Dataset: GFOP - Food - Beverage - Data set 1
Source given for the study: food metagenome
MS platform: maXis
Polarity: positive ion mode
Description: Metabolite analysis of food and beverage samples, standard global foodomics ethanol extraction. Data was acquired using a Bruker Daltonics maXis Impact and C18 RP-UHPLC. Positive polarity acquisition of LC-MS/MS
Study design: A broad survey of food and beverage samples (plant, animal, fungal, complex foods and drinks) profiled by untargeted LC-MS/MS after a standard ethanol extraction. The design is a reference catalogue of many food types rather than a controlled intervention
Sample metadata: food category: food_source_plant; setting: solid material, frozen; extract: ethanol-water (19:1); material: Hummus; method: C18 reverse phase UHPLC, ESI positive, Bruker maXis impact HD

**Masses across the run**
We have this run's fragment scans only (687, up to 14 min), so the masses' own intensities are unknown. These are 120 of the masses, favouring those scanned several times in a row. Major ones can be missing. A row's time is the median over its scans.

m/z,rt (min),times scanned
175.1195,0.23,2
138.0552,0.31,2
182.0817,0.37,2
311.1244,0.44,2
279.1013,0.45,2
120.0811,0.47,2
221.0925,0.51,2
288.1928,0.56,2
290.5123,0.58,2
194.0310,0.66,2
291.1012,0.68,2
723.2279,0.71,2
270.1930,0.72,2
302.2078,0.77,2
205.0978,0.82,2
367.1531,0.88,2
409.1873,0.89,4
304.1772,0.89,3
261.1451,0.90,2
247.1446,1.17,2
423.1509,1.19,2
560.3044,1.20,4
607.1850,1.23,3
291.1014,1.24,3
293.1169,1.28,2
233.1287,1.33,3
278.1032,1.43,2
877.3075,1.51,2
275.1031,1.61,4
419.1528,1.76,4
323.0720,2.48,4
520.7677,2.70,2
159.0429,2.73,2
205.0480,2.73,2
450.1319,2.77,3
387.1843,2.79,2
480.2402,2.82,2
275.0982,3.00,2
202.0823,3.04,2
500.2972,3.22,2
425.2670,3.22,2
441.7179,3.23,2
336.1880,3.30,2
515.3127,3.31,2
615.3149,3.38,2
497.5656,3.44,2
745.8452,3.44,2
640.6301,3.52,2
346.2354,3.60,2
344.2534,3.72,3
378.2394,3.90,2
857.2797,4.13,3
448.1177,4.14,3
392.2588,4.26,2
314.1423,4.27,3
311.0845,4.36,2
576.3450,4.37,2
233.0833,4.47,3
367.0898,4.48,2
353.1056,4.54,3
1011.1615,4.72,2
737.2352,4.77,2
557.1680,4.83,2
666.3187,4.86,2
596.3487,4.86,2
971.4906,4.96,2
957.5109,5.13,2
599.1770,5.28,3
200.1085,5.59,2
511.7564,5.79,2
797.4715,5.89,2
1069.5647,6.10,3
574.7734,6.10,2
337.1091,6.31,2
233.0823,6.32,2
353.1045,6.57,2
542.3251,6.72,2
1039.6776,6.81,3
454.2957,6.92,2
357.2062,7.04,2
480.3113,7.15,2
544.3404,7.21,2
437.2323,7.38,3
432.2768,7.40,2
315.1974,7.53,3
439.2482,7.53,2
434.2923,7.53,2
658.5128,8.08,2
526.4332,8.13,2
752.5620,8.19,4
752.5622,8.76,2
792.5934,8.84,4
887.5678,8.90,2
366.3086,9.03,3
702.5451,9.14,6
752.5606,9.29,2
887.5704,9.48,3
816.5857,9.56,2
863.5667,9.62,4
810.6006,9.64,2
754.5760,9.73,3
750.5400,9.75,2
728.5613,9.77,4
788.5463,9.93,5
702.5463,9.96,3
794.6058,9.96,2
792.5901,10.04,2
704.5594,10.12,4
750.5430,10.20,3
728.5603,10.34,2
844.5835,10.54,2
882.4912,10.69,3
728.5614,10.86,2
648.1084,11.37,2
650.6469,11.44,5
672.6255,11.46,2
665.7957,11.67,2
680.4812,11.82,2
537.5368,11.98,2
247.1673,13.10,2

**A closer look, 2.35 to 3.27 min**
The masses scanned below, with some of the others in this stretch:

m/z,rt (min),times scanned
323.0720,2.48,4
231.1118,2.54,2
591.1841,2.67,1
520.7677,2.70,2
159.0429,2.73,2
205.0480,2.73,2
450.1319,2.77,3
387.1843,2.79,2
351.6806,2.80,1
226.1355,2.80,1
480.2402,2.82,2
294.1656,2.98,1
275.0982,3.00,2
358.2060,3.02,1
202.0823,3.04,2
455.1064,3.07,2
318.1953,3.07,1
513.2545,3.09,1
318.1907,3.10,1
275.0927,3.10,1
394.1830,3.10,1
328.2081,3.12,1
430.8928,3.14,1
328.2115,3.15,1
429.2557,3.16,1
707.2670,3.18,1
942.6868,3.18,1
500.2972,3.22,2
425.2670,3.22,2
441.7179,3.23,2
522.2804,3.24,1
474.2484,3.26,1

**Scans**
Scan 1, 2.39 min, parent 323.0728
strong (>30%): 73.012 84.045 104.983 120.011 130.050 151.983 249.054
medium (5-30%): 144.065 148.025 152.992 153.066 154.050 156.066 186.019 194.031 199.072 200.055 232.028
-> Tentatively gamma-glutamyl-S-allylmercaptocysteine, C=CCSSCC(NC(=O)CCC(N)C(=O)O)C(=O)O (C11H18N2O5S2, [M+H]+).
Structure candidates for C11H18N2O5S2 [M+H]+, most likely first:
  0.68 gamma-glutamyl-S-allylmercaptocysteine, C=CCSSCC(NC(=O)CCC(N)C(=O)O)C(=O)O
  0.32 none of these
Fragment ions:
  73.012 C3H5S+
  84.045 C4H6NO+
  120.011 C3H6NO2S+
  130.050 C5H8NO3+
  144.065 C6H10NO3+
  151.983 C3H6NO2S2+
  153.066 C7H9N2O2+
  154.050 C7H8NO3+
  156.066 C7H10NO3+
  194.031 C6H12NO2S2+
  199.072 C8H11N2O4+
  232.028 C8H10NO5S+ (loss of C3H9NS)
  249.054 C8H13N2O5S+ (loss of C3H6S)

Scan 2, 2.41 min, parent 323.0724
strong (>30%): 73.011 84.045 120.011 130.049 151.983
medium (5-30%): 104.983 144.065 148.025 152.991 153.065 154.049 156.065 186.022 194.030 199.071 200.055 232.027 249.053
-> Tentatively gamma-glutamyl-S-allylmercaptocysteine, C=CCSSCC(NC(=O)CCC(N)C(=O)O)C(=O)O (C11H18N2O5S2, [M+H]+). Class: Carboxylic acids and derivatives.
Structure candidates for C11H18N2O5S2 [M+H]+, most likely first:
  0.68 gamma-glutamyl-S-allylmercaptocysteine, C=CCSSCC(NC(=O)CCC(N)C(=O)O)C(=O)O
  0.32 none of these
Fragment ions:
  73.011 C3H5S+
  84.045 C4H6NO+
  120.011 C3H6NO2S+
  130.049 C5H8NO3+
  144.065 C6H10NO3+
  151.983 C3H6NO2S2+
  153.065 C7H9N2O2+
  154.049 C7H8NO3+
  156.065 C7H10NO3+
  186.022 C7H8NO3S+
  194.030 C6H12NO2S2+
  199.071 C8H11N2O4+
  232.027 C8H10NO5S+ (loss of C3H9NS)
  249.053 C8H13N2O5S+ (loss of C3H6S)

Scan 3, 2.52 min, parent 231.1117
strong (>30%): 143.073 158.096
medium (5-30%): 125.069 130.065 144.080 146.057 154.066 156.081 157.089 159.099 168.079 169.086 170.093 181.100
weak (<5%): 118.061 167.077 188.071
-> Putatively Tetrahydroharman-3-carboxylic acid (C13H14N2O2, [M+H]+): CC1NC(C(=O)O)Cc2c1[nH]c1ccccc21.
Fragment ions:
  130.065 C9H8N+ indolylmethyl (quinolinium)
  154.066 C11H8N+ (loss of C2H7NO2)
  156.081 C11H10N+ (loss of C2H5NO2)
  158.096 C11H12N+ (loss of C2H3NO2)
  188.071 C11H10NO2+ (loss of C2H5N)

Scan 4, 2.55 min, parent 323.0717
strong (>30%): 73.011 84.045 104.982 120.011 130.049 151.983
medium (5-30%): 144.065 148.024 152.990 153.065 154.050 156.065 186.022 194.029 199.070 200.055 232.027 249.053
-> Tentatively gamma-glutamyl-S-allylmercaptocysteine, C=CCSSCC(NC(=O)CCC(N)C(=O)O)C(=O)O (C11H18N2O5S2, [M+H]+).
Structure candidates for C11H18N2O5S2 [M+H]+, most likely first:
  0.68 gamma-glutamyl-S-allylmercaptocysteine, C=CCSSCC(NC(=O)CCC(N)C(=O)O)C(=O)O
  0.32 none of these
Fragment ions:
  73.011 C3H5S+
  84.045 C4H6NO+
  120.011 C3H6NO2S+
  130.049 C5H8NO3+
  144.065 C6H10NO3+
  151.983 C3H6NO2S2+
  154.050 C7H8NO3+
  156.065 C7H10NO3+
  186.022 C7H8NO3S+
  194.029 C6H12NO2S2+
  199.070 C8H11N2O4+
  200.055 C8H10NO5+
  232.027 C8H10NO5S+ (loss of C3H9NS)
  249.053 C8H13N2O5S+ (loss of C3H6S)

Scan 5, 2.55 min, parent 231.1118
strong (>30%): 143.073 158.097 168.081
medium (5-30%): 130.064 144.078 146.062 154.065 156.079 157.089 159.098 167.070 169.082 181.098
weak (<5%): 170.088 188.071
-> Tetrahydroharman-3-carboxylic acid, C13H14N2O2, [M+H]+, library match (level 2). SMILES CC1NC(C(=O)O)Cc2c1[nH]c1ccccc21.
Fragment ions:
  146.062 C9H8NO+ (loss of C4H7NO)
  154.065 C11H8N+ (loss of C2H7NO2)
  158.097 C11H12N+ (loss of C2H3NO2)
  168.081 C12H10N+ (loss of CH5NO2)
  188.071 C11H10NO2+ (loss of C2H5N)

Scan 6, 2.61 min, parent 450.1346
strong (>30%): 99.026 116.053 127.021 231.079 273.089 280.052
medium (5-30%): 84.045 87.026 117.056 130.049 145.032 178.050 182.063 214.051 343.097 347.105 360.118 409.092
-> Tentatively CC=CSCC(NC(=O)CCC(N)C(=O)O)C(=O)NC(CS(=O)C=CC)C(=O)O or a related isomer (C17H27N3O7S2, [M+H]+).
Fragment ions:
  84.045 C4H6NO+
  87.026 C4H7S+
  99.026 C5H7S+
  116.053 C5H10NS+
  127.021 C6H7OS+
  130.049 C5H8NO3+
  145.032 C6H9O2S+
  178.050 C9H8NO3+
  182.063 C9H12NOS+
  343.097 C14H19N2O6S+

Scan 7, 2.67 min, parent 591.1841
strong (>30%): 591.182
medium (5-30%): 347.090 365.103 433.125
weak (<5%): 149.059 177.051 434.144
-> Formula candidates: C27H31N2O13+ 0.12.

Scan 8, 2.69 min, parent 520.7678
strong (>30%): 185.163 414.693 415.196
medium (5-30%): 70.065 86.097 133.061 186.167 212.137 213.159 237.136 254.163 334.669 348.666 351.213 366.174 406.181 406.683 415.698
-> Low-mass fragments fit 86.097 C5H12N+, 70.065 C4H8N+. Often a marker: 86.097 (leucine or isoleucine immonium), 70.065 (proline immonium); isomers are possible.

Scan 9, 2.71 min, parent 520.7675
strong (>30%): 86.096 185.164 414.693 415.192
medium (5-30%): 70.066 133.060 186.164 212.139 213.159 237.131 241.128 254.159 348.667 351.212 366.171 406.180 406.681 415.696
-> Low-mass fragments fit 86.096 C5H12N+, 70.066 C4H8N+. Often a marker: 86.096 (leucine or isoleucine immonium); isomers are possible.

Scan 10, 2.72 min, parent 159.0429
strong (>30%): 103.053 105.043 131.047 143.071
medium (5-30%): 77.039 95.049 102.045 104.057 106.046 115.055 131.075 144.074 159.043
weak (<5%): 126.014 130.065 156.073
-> Neutral losses: CO to 131.047. Low-mass fragments fit 115.055 C9H7+, 77.039 C6H5+.

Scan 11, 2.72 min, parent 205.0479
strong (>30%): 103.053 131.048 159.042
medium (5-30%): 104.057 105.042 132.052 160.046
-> Neutral losses: CH2O2 to 159.042, C2H2O3 to 131.048. Formula candidates: C9H10NaO4+ 0.33.

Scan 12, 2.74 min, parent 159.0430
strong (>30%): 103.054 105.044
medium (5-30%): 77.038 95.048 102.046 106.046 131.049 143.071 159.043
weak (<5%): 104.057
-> Ion formula probably C10H7O2+.
Fragment ions:
  77.038 C6H5+ (loss of C4H2O2)
  103.054 C8H7+ (loss of C2O2)
  131.049 C9H7O+ (loss of CO)
  159.043 precursor

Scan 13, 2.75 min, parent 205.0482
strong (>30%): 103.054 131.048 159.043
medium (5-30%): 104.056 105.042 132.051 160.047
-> Neutral losses: CH2O2 to 159.043, C2H2O3 to 131.048. Formula candidates: C9H10NaO4+ 0.22.

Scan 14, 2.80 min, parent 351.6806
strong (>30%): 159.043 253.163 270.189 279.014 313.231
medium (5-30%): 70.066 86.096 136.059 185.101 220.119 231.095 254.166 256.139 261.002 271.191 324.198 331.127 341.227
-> Low-mass fragments fit 86.096 C5H12N+, 70.066 C4H8N+. Often a marker: 86.096 (leucine or isoleucine immonium); isomers are possible.

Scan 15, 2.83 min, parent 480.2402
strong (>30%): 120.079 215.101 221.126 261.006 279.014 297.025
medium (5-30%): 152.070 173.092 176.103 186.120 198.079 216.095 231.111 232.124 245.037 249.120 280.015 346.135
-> Unassigned.

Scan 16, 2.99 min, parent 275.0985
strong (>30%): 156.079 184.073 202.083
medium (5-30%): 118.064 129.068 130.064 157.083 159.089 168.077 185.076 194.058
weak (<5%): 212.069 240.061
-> Formula candidates: C9H15N4O6+ 0.55. Top candidate: [M+H]+ of C9H14N4O6. Under C9H15N4O6+: peaks explained: 240.061 C9H10N3O5+, 202.083 C7H12N3O4+, 194.058 C8H8N3O3+, 168.077 C7H10N3O2+, 118.064 C8H8N+.

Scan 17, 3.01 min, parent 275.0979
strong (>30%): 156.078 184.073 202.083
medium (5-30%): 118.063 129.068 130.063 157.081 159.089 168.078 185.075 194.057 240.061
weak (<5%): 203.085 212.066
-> Formula candidates: C9H15N4O6+ 0.42.

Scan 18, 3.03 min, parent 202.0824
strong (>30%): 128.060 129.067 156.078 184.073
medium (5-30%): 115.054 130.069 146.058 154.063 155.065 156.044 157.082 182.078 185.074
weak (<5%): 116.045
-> Neutral losses: H2O to 184.073, CH2O2 to 156.078.

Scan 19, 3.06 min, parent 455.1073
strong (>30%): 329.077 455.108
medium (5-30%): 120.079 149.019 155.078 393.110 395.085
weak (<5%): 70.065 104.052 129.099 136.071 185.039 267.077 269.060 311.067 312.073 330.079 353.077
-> Neutral losses: C2H4O2 to 395.085. Low-mass fragments fit 70.065 C4H8N+. Formula candidates: C20H18F3N2O7+ 0.14.

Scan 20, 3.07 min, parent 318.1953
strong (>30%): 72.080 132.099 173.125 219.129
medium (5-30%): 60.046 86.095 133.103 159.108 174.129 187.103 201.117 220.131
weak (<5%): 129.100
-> Low-mass fragments fit 72.080 C4H10N+, 60.046 C2H6NO+.

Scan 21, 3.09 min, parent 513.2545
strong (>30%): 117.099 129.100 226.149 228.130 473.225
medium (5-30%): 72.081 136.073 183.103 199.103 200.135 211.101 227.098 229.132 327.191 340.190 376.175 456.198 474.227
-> Low-mass fragments fit 72.081 C4H10N+.

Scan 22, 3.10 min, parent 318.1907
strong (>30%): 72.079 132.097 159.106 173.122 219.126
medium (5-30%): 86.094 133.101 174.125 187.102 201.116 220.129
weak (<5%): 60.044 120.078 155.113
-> Ion formula probably C15H28NO6+. The call may need more than this one scan. Some main peaks are unassigned, so the spectrum may be mixed.

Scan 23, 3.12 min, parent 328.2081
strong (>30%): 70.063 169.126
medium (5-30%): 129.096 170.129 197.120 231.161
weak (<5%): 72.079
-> Ion formula probably C15H31NNaO5+. This ion alone may not settle the call. Some main peaks are unassigned, so the spectrum may be mixed.

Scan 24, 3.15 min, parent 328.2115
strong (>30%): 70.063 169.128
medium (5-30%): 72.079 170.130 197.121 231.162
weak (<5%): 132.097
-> Composition C15H31NNaO5+; not identified further. This ion alone may not settle the call. Some main peaks are unassigned, so the spectrum may be mixed.

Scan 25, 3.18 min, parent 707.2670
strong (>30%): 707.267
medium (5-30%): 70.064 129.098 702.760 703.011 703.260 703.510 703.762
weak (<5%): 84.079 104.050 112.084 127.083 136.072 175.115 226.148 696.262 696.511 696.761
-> Low-mass fragments fit 104.050 C7H6N+, 70.064 C4H8N+. Often a marker: 70.064 (proline immonium); isomers are possible.

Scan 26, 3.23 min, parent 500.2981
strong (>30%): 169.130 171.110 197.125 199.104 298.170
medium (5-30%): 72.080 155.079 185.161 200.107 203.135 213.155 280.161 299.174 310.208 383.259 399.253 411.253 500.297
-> Low-mass fragments fit 72.080 C4H10N+.

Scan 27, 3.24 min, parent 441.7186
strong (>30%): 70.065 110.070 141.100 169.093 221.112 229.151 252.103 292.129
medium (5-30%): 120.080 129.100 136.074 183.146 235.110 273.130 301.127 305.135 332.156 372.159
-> Low-mass fragments fit 70.065 C4H8N+. Often a marker: 70.065 (proline immonium); isomers are possible.

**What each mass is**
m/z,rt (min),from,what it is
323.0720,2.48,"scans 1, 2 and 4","tentatively gamma-glutamyl-S-allylmercaptocysteine, C11H18N2O5S2 [M+H]+"
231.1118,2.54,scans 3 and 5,"putatively Tetrahydroharman-3-carboxylic acid, C13H14N2O2 [M+H]+"
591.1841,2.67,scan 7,no label
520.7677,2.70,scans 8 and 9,no label
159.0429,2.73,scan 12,tentatively C10H7O2+
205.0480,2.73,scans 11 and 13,no label
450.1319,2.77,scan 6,"tentatively CC=CSCC(NC(=O)CCC(N)C(=O)O)C(=O)NC(CS(=O)C=CC)C(=O)O or an isomer, C17H27N3O7S2 [M+H]+"
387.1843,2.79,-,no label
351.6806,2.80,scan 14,no label
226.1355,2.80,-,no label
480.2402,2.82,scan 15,no label
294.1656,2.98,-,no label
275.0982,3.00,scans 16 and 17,no label
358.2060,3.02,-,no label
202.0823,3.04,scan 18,no label
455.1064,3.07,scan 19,no label
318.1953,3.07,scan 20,no label
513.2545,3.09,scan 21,no label
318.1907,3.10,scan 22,tentatively C15H28NO6+ (the spectrum may be mixed)
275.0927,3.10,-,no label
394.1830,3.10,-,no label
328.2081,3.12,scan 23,tentatively C15H31NNaO5+ (the spectrum may be mixed)
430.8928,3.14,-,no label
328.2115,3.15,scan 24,probably C15H31NNaO5+ (the spectrum may be mixed)
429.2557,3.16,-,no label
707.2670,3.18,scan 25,no label
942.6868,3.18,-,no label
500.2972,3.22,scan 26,no label
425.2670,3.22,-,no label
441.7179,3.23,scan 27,no label
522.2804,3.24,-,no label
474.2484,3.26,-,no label